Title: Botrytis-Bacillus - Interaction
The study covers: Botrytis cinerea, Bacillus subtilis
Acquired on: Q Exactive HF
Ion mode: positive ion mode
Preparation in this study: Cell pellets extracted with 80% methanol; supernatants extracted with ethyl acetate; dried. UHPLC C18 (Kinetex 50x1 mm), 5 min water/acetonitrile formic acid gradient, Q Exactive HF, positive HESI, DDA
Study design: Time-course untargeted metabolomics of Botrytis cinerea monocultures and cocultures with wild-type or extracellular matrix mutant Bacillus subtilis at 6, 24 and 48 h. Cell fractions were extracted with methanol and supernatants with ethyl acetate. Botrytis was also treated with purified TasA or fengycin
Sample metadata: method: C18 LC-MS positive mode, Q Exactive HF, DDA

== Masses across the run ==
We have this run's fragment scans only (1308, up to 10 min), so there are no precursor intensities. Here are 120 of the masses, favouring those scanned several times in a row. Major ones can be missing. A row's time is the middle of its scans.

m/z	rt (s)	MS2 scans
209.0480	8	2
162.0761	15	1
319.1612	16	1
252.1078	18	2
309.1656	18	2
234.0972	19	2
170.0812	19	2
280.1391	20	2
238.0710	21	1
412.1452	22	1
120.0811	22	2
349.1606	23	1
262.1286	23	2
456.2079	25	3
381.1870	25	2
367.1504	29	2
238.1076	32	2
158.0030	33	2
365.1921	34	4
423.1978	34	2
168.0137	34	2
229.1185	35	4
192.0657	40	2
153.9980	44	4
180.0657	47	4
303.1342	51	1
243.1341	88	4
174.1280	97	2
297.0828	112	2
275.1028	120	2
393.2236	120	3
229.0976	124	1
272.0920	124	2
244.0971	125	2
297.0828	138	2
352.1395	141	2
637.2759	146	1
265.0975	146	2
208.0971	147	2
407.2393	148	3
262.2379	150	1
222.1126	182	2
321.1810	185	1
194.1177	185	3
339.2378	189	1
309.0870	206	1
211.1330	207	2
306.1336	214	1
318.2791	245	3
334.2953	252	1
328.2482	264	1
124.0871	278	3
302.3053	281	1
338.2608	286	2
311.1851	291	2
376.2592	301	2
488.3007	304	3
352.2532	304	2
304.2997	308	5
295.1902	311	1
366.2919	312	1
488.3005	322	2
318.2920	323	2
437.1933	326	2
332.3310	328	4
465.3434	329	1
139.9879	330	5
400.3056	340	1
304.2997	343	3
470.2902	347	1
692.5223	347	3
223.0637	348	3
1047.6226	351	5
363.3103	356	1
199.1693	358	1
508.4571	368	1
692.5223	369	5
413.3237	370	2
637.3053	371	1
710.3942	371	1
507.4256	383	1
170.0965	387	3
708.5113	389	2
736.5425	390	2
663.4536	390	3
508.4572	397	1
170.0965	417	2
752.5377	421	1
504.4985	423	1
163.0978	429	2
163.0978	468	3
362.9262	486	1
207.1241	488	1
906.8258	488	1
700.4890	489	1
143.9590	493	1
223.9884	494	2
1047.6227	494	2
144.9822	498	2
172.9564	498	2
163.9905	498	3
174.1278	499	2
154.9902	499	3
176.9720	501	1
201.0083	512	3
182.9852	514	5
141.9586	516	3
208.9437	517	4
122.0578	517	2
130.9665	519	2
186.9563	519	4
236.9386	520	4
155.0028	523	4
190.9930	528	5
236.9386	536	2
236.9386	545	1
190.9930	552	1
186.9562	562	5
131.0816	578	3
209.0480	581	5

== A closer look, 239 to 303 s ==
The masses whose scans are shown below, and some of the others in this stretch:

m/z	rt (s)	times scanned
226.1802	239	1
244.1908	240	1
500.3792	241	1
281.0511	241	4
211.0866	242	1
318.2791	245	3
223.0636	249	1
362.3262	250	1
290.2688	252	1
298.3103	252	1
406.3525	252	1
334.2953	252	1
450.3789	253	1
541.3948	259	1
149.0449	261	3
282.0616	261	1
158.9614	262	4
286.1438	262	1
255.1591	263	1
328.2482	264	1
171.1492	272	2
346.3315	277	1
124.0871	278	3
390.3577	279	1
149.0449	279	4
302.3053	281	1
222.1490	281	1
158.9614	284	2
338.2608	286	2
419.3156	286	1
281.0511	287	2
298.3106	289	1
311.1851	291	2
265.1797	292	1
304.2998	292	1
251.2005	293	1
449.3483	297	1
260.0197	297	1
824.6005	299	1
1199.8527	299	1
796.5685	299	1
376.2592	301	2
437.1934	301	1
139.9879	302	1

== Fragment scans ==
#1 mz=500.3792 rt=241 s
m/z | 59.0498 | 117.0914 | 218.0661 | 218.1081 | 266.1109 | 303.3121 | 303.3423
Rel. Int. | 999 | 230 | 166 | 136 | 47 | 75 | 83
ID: [M+NH4]+ of C24H50O9; best candidate, uncertain: PPG (8), CC(O)COC(C)COC(C)COC(C)COC(C)COC(C)COC(C)COC(C)CO. Estimated probability 0.51.
Peak formulas, by exact mass: 59.0498: C3H7O+ | 117.0914: C6H13O2+
Ranked candidates for C24H50O9 [M+NH4]+: PPG (8), CC(O)COC(C)COC(C)COC(C)COC(C)COC(C)COC(C)COC(C)CO, p=0.51 | other, p=0.49

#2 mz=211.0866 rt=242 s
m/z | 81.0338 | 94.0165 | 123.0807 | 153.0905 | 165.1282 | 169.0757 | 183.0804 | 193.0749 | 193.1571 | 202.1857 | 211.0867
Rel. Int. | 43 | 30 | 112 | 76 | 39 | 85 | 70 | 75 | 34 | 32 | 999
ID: Likely formula C13H10N2O ([M+H]+, ion C13H11N2O+).

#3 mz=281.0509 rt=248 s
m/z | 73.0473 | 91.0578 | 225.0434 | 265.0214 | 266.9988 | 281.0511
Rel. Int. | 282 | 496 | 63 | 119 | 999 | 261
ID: Reads as siloxane background ion. Estimated probability 0.95.

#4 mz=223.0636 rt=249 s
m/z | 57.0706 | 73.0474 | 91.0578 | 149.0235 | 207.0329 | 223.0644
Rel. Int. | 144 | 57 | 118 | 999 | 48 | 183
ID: Reads as calcium adduct ion (CaC10H15O3+). Estimated probability 0.57.

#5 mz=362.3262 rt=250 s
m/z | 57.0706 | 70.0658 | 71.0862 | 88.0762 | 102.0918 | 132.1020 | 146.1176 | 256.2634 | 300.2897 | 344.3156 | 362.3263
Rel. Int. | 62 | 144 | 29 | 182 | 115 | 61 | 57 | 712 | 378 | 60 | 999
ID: [M+H]+ of C20H43NO4; a weak lead is CCCCCCCCCCCCN(CCOCCO)CCOCCO or something close to it. Estimated probability 0.56.
Peak formulas, by exact mass: 57.0706: C4H9+ | 70.0658: C4H8N+ | 71.0862: C5H11+ | 88.0762: C4H10NO+ | 102.0918: C5H12NO+ | 132.1020: C6H14NO2+ | 146.1176: C7H16NO2+ | 256.2634: C16H34NO+ (loss of C4H10O3) | 300.2897: C18H38NO2+ (loss of C2H6O2) | 362.3263: precursor

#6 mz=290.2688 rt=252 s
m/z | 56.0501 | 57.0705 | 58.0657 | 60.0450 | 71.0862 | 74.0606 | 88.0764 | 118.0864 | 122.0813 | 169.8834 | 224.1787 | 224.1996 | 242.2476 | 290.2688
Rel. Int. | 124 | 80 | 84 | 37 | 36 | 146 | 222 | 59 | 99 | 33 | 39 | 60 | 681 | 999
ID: Likely formula C16H35NO3 ([M+H]+, ion C16H36NO3+). Estimated probability 0.88. Class: Organonitrogen compounds.
Peak formulas, by exact mass: 56.0501: C3H6N+ | 57.0705: C4H9+ | 58.0657: C3H8N+ | 60.0450: C2H6NO+ | 71.0862: C5H11+ | 74.0606: C3H8NO+ | 88.0764: C4H10NO+ | 118.0864: C5H12NO2+ (loss of C11H24O) | 122.0813: C4H12NO3+ (loss of C12H24) | 242.2476: C15H32NO+ (loss of CH4O2) | 290.2688: precursor
Ranked candidates for C16H35NO3 [M+H]+: N,N-bis(2-hydroxyethyl)dodecan-1-amine oxide, CCCCCCCCCCCC[N+]([O-])(CCO)CCO, p=0.49 | other, p=0.51

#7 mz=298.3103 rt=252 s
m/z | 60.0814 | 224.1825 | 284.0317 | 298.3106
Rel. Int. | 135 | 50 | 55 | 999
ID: Likely formula C19H39NO ([M+H]+, ion C19H40NO+). Estimated probability 0.73.
Peak formulas, by exact mass: 60.0814: C3H10N+ | 298.3106: precursor

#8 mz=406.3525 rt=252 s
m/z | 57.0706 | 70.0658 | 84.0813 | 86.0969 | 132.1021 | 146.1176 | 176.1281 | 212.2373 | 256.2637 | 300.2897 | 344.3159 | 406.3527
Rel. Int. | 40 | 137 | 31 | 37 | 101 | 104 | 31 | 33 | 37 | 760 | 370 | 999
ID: [M+H]+ of C22H47NO5; a weak lead is CCCCCCCCCCCCN(CCOCCO)CCOCCOCCO or something close to it. Estimated probability 0.69.
Peak formulas, by exact mass: 57.0706: C4H9+ | 70.0658: C4H8N+ | 84.0813: C5H10N+ | 86.0969: C5H12N+ | 132.1021: C6H14NO2+ | 146.1176: C7H16NO2+ | 176.1281: C8H18NO3+ | 212.2373: C14H30N+ (loss of C8H18O5) | 256.2637: C16H34NO+ (loss of C6H14O4) | 300.2897: C18H38NO2+ (loss of C4H10O3) | 344.3159: C20H42NO3+ (loss of C2H6O2) | 406.3527: precursor

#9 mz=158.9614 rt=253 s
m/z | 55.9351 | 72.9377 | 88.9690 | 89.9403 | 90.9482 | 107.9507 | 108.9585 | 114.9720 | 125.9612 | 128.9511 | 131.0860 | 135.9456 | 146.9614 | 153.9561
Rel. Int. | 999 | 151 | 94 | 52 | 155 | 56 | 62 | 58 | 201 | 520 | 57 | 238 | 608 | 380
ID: Reads as salt cluster ion. Estimated probability 0.80.

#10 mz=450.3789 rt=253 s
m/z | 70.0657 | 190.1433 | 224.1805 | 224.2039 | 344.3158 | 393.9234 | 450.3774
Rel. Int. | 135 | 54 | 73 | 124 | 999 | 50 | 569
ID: [M+H]+ of C24H51NO6; probably CCCCCCCCCCCCN(CCOCCOCCO)CCOCCOCCO or a near isomer. Estimated probability 0.71.
Peak formulas, by exact mass: 70.0657: C4H8N+ | 190.1433: C9H20NO3+ | 344.3158: C20H42NO3+ (loss of C4H10O3) | 450.3774: precursor

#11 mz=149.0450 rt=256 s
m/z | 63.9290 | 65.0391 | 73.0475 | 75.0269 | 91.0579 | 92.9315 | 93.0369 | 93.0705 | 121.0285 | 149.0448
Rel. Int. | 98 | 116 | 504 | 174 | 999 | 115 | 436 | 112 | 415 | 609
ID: Formula: undetermined. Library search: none.

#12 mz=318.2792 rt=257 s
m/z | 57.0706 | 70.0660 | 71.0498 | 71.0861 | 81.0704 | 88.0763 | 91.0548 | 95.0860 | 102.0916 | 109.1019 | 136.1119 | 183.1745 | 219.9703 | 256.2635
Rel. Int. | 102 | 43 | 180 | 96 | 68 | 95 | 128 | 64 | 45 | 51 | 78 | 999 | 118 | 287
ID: Likely formula C21H36NO ([M]+, ion C21H36NO+). Estimated probability 0.89.
Peak formulas, by exact mass: 57.0706: C4H9+ | 70.0660: C4H8N+ | 71.0498: C4H7O+ | 71.0861: C5H11+ | 81.0704: C6H9+ | 88.0763: C4H10NO+ | 91.0548: C7H7+ | 95.0860: C7H11+ | 102.0916: C5H12NO+ | 109.1019: C8H13+ | 136.1119: C9H14N+ (loss of C12H22O) | 183.1745: C12H23O+ (loss of C9H13N)
Ranked candidates for C21H36NO [M]+: CCCCCCCCC(=O)CCC[N+](C)(C)Cc1ccccc1 (in silico), p=0.22 | other, p=0.78

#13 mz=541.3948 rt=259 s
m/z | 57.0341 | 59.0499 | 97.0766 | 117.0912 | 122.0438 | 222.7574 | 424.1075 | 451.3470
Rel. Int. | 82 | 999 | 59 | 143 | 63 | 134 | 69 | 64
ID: [M+H]+ of C27H56O10; best candidate, uncertain: PPG (9), CC(O)COC(C)COC(C)COC(C)COC(C)COC(C)COC(C)COC(C)COC(C)CO. Estimated probability 0.59.
Peak formulas, by exact mass: 57.0341: C3H5O+ | 59.0499: C3H7O+ | 117.0912: C6H13O2+
Ranked candidates for C27H56O10 [M+H]+: PPG (9), CC(O)COC(C)COC(C)COC(C)COC(C)COC(C)COC(C)COC(C)COC(C)CO, p=0.59 | other, p=0.41

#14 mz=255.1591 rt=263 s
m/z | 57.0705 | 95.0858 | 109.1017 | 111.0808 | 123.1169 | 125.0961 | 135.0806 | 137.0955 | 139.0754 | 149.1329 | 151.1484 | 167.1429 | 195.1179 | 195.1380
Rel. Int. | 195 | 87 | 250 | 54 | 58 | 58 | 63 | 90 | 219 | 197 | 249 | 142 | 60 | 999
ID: Likely formula C14H22O4 ([M+H]+, ion C14H23O4+). Estimated probability 0.90.
Peak formulas, by exact mass: 57.0705: C4H9+ (loss of C10H14O4) | 95.0858: C7H11+ (loss of C7H12O4) | 109.1017: C8H13+ (loss of C6H10O4) | 111.0808: C7H11O+ (loss of C7H12O3) | 123.1169: C9H15+ (loss of C5H8O4) | 125.0961: C8H13O+ (loss of C6H10O3) | 135.0806: C9H11O+ (loss of C5H12O3) | 137.0955: C9H13O+ (loss of C5H10O3) | 139.0754: C8H11O2+ (loss of C6H12O2) | 149.1329: C11H17+ (loss of C3H6O4) | 151.1484: C11H19+ (loss of C3H4O4) | 167.1429: C11H19O+ (loss of C3H4O3) | 195.1380: C12H19O2+ (loss of C2H4O2)

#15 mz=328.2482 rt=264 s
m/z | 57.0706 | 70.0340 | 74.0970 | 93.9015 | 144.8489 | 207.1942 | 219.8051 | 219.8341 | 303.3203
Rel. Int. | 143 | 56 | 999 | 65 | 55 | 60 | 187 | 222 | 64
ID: Likely formula C18H33NO4 ([M+H]+, ion C18H34NO4+). Estimated probability 0.87. Class: Carboxylic acids and derivatives. A better scan would help confirm this.
Peak formulas, by exact mass: 57.0706: C4H9+ | 74.0970: C4H12N+

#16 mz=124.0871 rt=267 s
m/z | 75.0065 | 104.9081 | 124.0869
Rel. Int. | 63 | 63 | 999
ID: Tentative composition C6H10N3+. A better scan would help confirm this.

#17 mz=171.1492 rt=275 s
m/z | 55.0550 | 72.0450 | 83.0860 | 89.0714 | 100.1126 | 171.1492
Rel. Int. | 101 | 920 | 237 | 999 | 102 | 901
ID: Likely formula C9H18N2O ([M+H]+, ion C9H19N2O+). Estimated probability 0.90.
Peak formulas, by exact mass: 55.0550: C4H7+ (loss of C5H12N2O) | 72.0450: C3H6NO+ (loss of C6H13N) | 83.0860: C6H11+ (loss of C3H8N2O) | 89.0714: C3H9N2O+ (loss of C6H10) | 100.1126: C6H14N+ (loss of C3H5NO) | 171.1492: precursor
Ranked candidates for C9H18N2O [M+H]+: 3-Cyclohexyl-1,1-dimethylurea, CN(C)C(=O)NC1CCCCC1, p=0.28 | other, p=0.72

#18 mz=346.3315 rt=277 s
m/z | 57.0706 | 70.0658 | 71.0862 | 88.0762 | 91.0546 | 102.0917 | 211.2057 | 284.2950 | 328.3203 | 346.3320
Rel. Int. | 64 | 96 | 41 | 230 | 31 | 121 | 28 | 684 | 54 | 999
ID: [M+H]+ of C20H43NO3; a weak lead is 2-[2-(2-hydroxyethoxy)ethyl-tetradecylamino]ethanol, CCCCCCCCCCCCCCN(CCO)CCOCCO or something close to it. Estimated probability 0.53.
Peak formulas, by exact mass: 57.0706: C4H9+ | 70.0658: C4H8N+ | 71.0862: C5H11+ | 88.0762: C4H10NO+ | 91.0546: C7H7+ | 102.0917: C5H12NO+ | 284.2950: C18H38NO+ (loss of C2H6O2) | 346.3320: precursor

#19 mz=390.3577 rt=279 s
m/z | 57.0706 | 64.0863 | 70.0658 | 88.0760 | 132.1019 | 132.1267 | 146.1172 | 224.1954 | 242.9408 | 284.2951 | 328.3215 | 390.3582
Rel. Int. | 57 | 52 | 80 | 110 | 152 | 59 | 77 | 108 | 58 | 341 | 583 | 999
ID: [M+H]+ of C22H47NO4; probably CCCCCCCCCCCCCCN(CCOCCO)CCOCCO or a near isomer. Estimated probability 0.72.
Peak formulas, by exact mass: 57.0706: C4H9+ | 70.0658: C4H8N+ | 88.0760: C4H10NO+ | 132.1019: C6H14NO2+ | 146.1172: C7H16NO2+ | 284.2951: C18H38NO+ (loss of C4H10O3) | 328.3215: C20H42NO2+ (loss of C2H6O2) | 390.3582: precursor

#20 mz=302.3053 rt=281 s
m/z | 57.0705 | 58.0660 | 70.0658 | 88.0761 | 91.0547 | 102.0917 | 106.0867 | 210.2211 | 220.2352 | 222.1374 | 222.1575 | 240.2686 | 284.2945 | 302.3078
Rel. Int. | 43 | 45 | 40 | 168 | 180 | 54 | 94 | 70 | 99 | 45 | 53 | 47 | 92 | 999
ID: The ion is C18H40NO2+.

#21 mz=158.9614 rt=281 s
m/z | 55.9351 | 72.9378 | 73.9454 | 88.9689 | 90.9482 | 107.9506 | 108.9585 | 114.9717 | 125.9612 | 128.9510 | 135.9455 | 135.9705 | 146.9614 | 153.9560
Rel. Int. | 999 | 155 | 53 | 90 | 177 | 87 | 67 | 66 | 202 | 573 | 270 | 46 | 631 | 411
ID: Reads as salt cluster ion. Estimated probability 0.80.

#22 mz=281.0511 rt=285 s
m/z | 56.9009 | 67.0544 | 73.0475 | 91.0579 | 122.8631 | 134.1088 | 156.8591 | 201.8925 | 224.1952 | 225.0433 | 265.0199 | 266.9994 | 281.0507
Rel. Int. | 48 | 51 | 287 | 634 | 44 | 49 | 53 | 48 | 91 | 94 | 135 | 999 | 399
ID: Reads as siloxane background ion. Estimated probability 0.95.

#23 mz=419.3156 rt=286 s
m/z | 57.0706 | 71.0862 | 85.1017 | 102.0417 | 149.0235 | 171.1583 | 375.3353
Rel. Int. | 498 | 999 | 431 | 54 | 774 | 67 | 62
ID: Likely formula C26H42O4 ([M+H]+, ion C26H43O4+). Estimated probability 0.97. Class: Benzene and substituted derivatives.
Peak formulas, by exact mass: 57.0706: C4H9+ | 71.0862: C5H11+ | 85.1017: C6H13+ | 149.0235: C8H5O3+

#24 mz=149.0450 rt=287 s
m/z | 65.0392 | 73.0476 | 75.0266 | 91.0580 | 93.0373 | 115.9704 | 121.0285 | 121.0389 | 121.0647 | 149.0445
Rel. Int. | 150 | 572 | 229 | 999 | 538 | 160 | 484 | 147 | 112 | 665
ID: Formula: undetermined. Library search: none.

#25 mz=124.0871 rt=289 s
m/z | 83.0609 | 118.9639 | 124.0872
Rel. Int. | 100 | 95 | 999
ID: The ion is C6H10N3+. A better scan would help confirm this. Estimated probability 0.95.
Peak formulas, by exact mass: 83.0609: C4H7N2+ (loss of C2H3N) | 124.0872: precursor

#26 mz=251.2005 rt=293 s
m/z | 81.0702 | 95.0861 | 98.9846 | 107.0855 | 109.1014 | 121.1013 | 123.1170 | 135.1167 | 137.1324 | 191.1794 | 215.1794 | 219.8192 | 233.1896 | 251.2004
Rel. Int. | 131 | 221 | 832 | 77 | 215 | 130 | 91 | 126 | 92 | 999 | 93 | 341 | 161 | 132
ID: [M+H]+ of C16H26O2; best candidate, uncertain: Sclareolide, CC1(C)CCCC2(C)C1CCC1(C)OC(=O)CC12. Estimated probability 0.64.
Peak formulas, by exact mass: 81.0702: C6H9+ (loss of C10H18O2) | 95.0861: C7H11+ (loss of C9H16O2) | 107.0855: C8H11+ (loss of C8H16O2) | 109.1014: C8H13+ (loss of C8H14O2) | 121.1013: C9H13+ (loss of C7H14O2) | 123.1170: C9H15+ (loss of C7H12O2) | 135.1167: C10H15+ (loss of C6H12O2) | 137.1324: C10H17+ (loss of C6H10O2) | 191.1794: C14H23+ (loss of C2H4O2) | 215.1794: C16H23+ (loss of 2 H2O) | 233.1896: C16H25O+ (loss of H2O) | 251.2004: precursor
Ranked candidates for C16H26O2 [M+H]+: Sclareolide, CC1(C)CCCC2(C)C1CCC1(C)OC(=O)CC12, p=0.64 | CC1CCC2C(C)(C)CCCC23OC(=O)CC13C, p=0.07 | CC1CC2C(C)(C)CCCC2(C)C2CC(=O)OC12, p=0.06 | CC1CCC2C(C)(C)CCCC23CC(=O)OC13C, p=0.05 | CC1CCCC2(C)C1CCC(C)C21CCC(=O)O1, p=0.03 | other, p=0.15

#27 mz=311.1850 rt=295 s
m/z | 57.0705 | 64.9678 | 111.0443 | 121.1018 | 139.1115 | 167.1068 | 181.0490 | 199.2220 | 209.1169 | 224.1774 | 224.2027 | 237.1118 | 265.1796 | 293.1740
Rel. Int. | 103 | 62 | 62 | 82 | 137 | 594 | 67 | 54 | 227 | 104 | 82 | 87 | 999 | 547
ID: Likely formula C17H26O5 ([M+H]+, ion C17H27O5+). A better scan would help confirm this. Estimated probability 0.77.
Peak formulas, by exact mass: 57.0705: C4H9+ | 111.0443: C6H7O2+ | 121.1018: C9H13+ (loss of C8H14O5) | 139.1115: C9H15O+ (loss of C8H12O4) | 167.1068: C10H15O2+ (loss of C7H12O3) | 209.1169: C12H17O3+ (loss of C5H10O2) | 237.1118: C13H17O4+ (loss of C4H10O) | 265.1796: C16H25O3+ (loss of CH2O2)

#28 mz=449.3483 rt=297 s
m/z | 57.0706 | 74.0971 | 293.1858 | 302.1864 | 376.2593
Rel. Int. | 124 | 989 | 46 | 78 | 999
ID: Tentative formulas, best first: C25H45N4O3+, score 0.70. If right, neutral C25H44N4O3, [M+H]+. If C25H45N4O3+: fragment formulas: 376.2593 C21H34N3O3+, 293.1858 C16H25N2O3+, 74.0971 C4H12N+, 57.0706 C4H9+. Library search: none.

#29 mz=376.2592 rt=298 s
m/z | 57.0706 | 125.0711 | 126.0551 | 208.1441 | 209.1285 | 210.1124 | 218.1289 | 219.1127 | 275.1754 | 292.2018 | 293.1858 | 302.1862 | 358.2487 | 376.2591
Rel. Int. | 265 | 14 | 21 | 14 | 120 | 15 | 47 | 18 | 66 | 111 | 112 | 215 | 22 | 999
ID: [M+H]+ of C21H33N3O3, probably CC(C)(C)C(=O)Nc1cc(NC(=O)C(C)(C)C)cc(NC(=O)C(C)(C)C)c1. Estimated probability 0.75.
Peak formulas, by exact mass: 57.0706: C4H9+ | 125.0711: C6H9N2O+ | 126.0551: C6H8NO2+ | 208.1441: C11H18N3O+ (loss of C10H16O2) | 209.1285: C11H17N2O2+ (loss of C10H17NO) | 210.1124: C11H16NO3+ (loss of C10H18N2) | 218.1289: C12H16N3O+ (loss of C9H18O2) | 219.1127: C12H15N2O2+ (loss of C9H19NO) | 275.1754: C16H23N2O2+ (loss of C5H11NO) | 292.2018: C16H26N3O2+ (loss of C5H8O) | 293.1858: C16H25N2O3+ (loss of C5H9N) | 302.1862: C17H24N3O2+ (loss of C4H10O) | 376.2591: precursor
Ranked candidates for C21H33N3O3 [M+H]+: CC(C)(C)C(=O)Nc1cc(NC(=O)C(C)(C)C)cc(NC(=O)C(C)(C)C)c1, p=0.75 | other, p=0.25

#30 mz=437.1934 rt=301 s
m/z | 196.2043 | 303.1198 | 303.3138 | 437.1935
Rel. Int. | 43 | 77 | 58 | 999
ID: Tentative composition C24H30NaO6+.

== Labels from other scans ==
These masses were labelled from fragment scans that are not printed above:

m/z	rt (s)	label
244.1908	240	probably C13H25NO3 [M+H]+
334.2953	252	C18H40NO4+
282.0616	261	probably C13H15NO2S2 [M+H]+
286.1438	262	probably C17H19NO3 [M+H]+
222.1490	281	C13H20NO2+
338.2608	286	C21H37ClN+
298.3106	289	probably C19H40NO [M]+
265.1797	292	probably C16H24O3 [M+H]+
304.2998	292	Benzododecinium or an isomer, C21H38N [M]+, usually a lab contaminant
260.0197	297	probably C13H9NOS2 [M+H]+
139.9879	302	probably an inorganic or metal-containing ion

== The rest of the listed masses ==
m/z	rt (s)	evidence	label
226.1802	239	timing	probably [M+H-H2O]+ of the molecule that gives 244.1908 (C13H25NO3)
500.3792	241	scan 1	tentatively PPG (8), C24H50O9 [M+NH4]+, usually a lab contaminant
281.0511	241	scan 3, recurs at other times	probably a siloxane background ion (perhaps background, or a peak's tail)
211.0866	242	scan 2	probably C13H10N2O [M+H]+
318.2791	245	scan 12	probably C21H36NO [M]+
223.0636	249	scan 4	probably a calcium adduct ion
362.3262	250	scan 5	tentatively CCCCCCCCCCCCN(CCOCCO)CCOCCO or an isomer, C20H43NO4 [M+H]+, usually a lab contaminant
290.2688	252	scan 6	probably C16H35NO3 [M+H]+
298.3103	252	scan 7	probably C19H39NO [M+H]+
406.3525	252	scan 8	tentatively CCCCCCCCCCCCN(CCOCCO)CCOCCOCCO or an isomer, C22H47NO5 [M+H]+, usually a lab contaminant
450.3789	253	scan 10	likely CCCCCCCCCCCCN(CCOCCOCCO)CCOCCOCCO or an isomer, C24H51NO6 [M+H]+, usually a lab contaminant
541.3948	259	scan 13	tentatively PPG (9), C27H56O10 [M+H]+, usually a lab contaminant
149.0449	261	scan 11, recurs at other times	unassigned (perhaps background, or a peak's tail)
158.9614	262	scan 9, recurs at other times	probably a salt cluster ion (perhaps background, or a peak's tail)
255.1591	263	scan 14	probably C14H22O4 [M+H]+
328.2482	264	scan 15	probably C18H33NO4 [M+H]+
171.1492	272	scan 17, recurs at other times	probably C9H18N2O [M+H]+ (perhaps background, or a peak's tail)
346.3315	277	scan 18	tentatively 2-[2-(2-hydroxyethoxy)ethyl-tetradecylamino]ethanol or an isomer, C20H43NO3 [M+H]+, usually a lab contaminant
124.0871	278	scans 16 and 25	tentatively C6H10N3+
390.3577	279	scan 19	likely CCCCCCCCCCCCCCN(CCOCCO)CCOCCO or an isomer, C22H47NO4 [M+H]+, usually a lab contaminant
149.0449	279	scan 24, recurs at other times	unassigned (perhaps background, or a peak's tail)
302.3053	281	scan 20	probably C18H40NO2+
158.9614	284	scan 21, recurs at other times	probably a salt cluster ion (perhaps background, or a peak's tail)
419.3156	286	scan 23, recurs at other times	probably C26H42O4 [M+H]+ (perhaps background, or a peak's tail)
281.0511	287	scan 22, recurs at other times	probably a siloxane background ion (perhaps background, or a peak's tail)
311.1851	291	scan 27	probably C17H26O5 [M+H]+
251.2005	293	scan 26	tentatively Sclareolide, C16H26O2 [M+H]+
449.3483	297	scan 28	unassigned
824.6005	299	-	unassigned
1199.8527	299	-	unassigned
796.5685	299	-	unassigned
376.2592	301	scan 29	likely CC(C)(C)C(=O)Nc1cc(NC(=O)C(C)(C)C)cc(NC(=O)C(C)(C)C)c1, C21H33N3O3 [M+H]+, usually a lab contaminant
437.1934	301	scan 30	tentatively C24H30NaO6+

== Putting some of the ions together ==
- At 240 s, 2 masses probably come from one molecule, C13H25NO3: 244.1908 [M+H]+ and 226.1802 [M+H-H2O]+.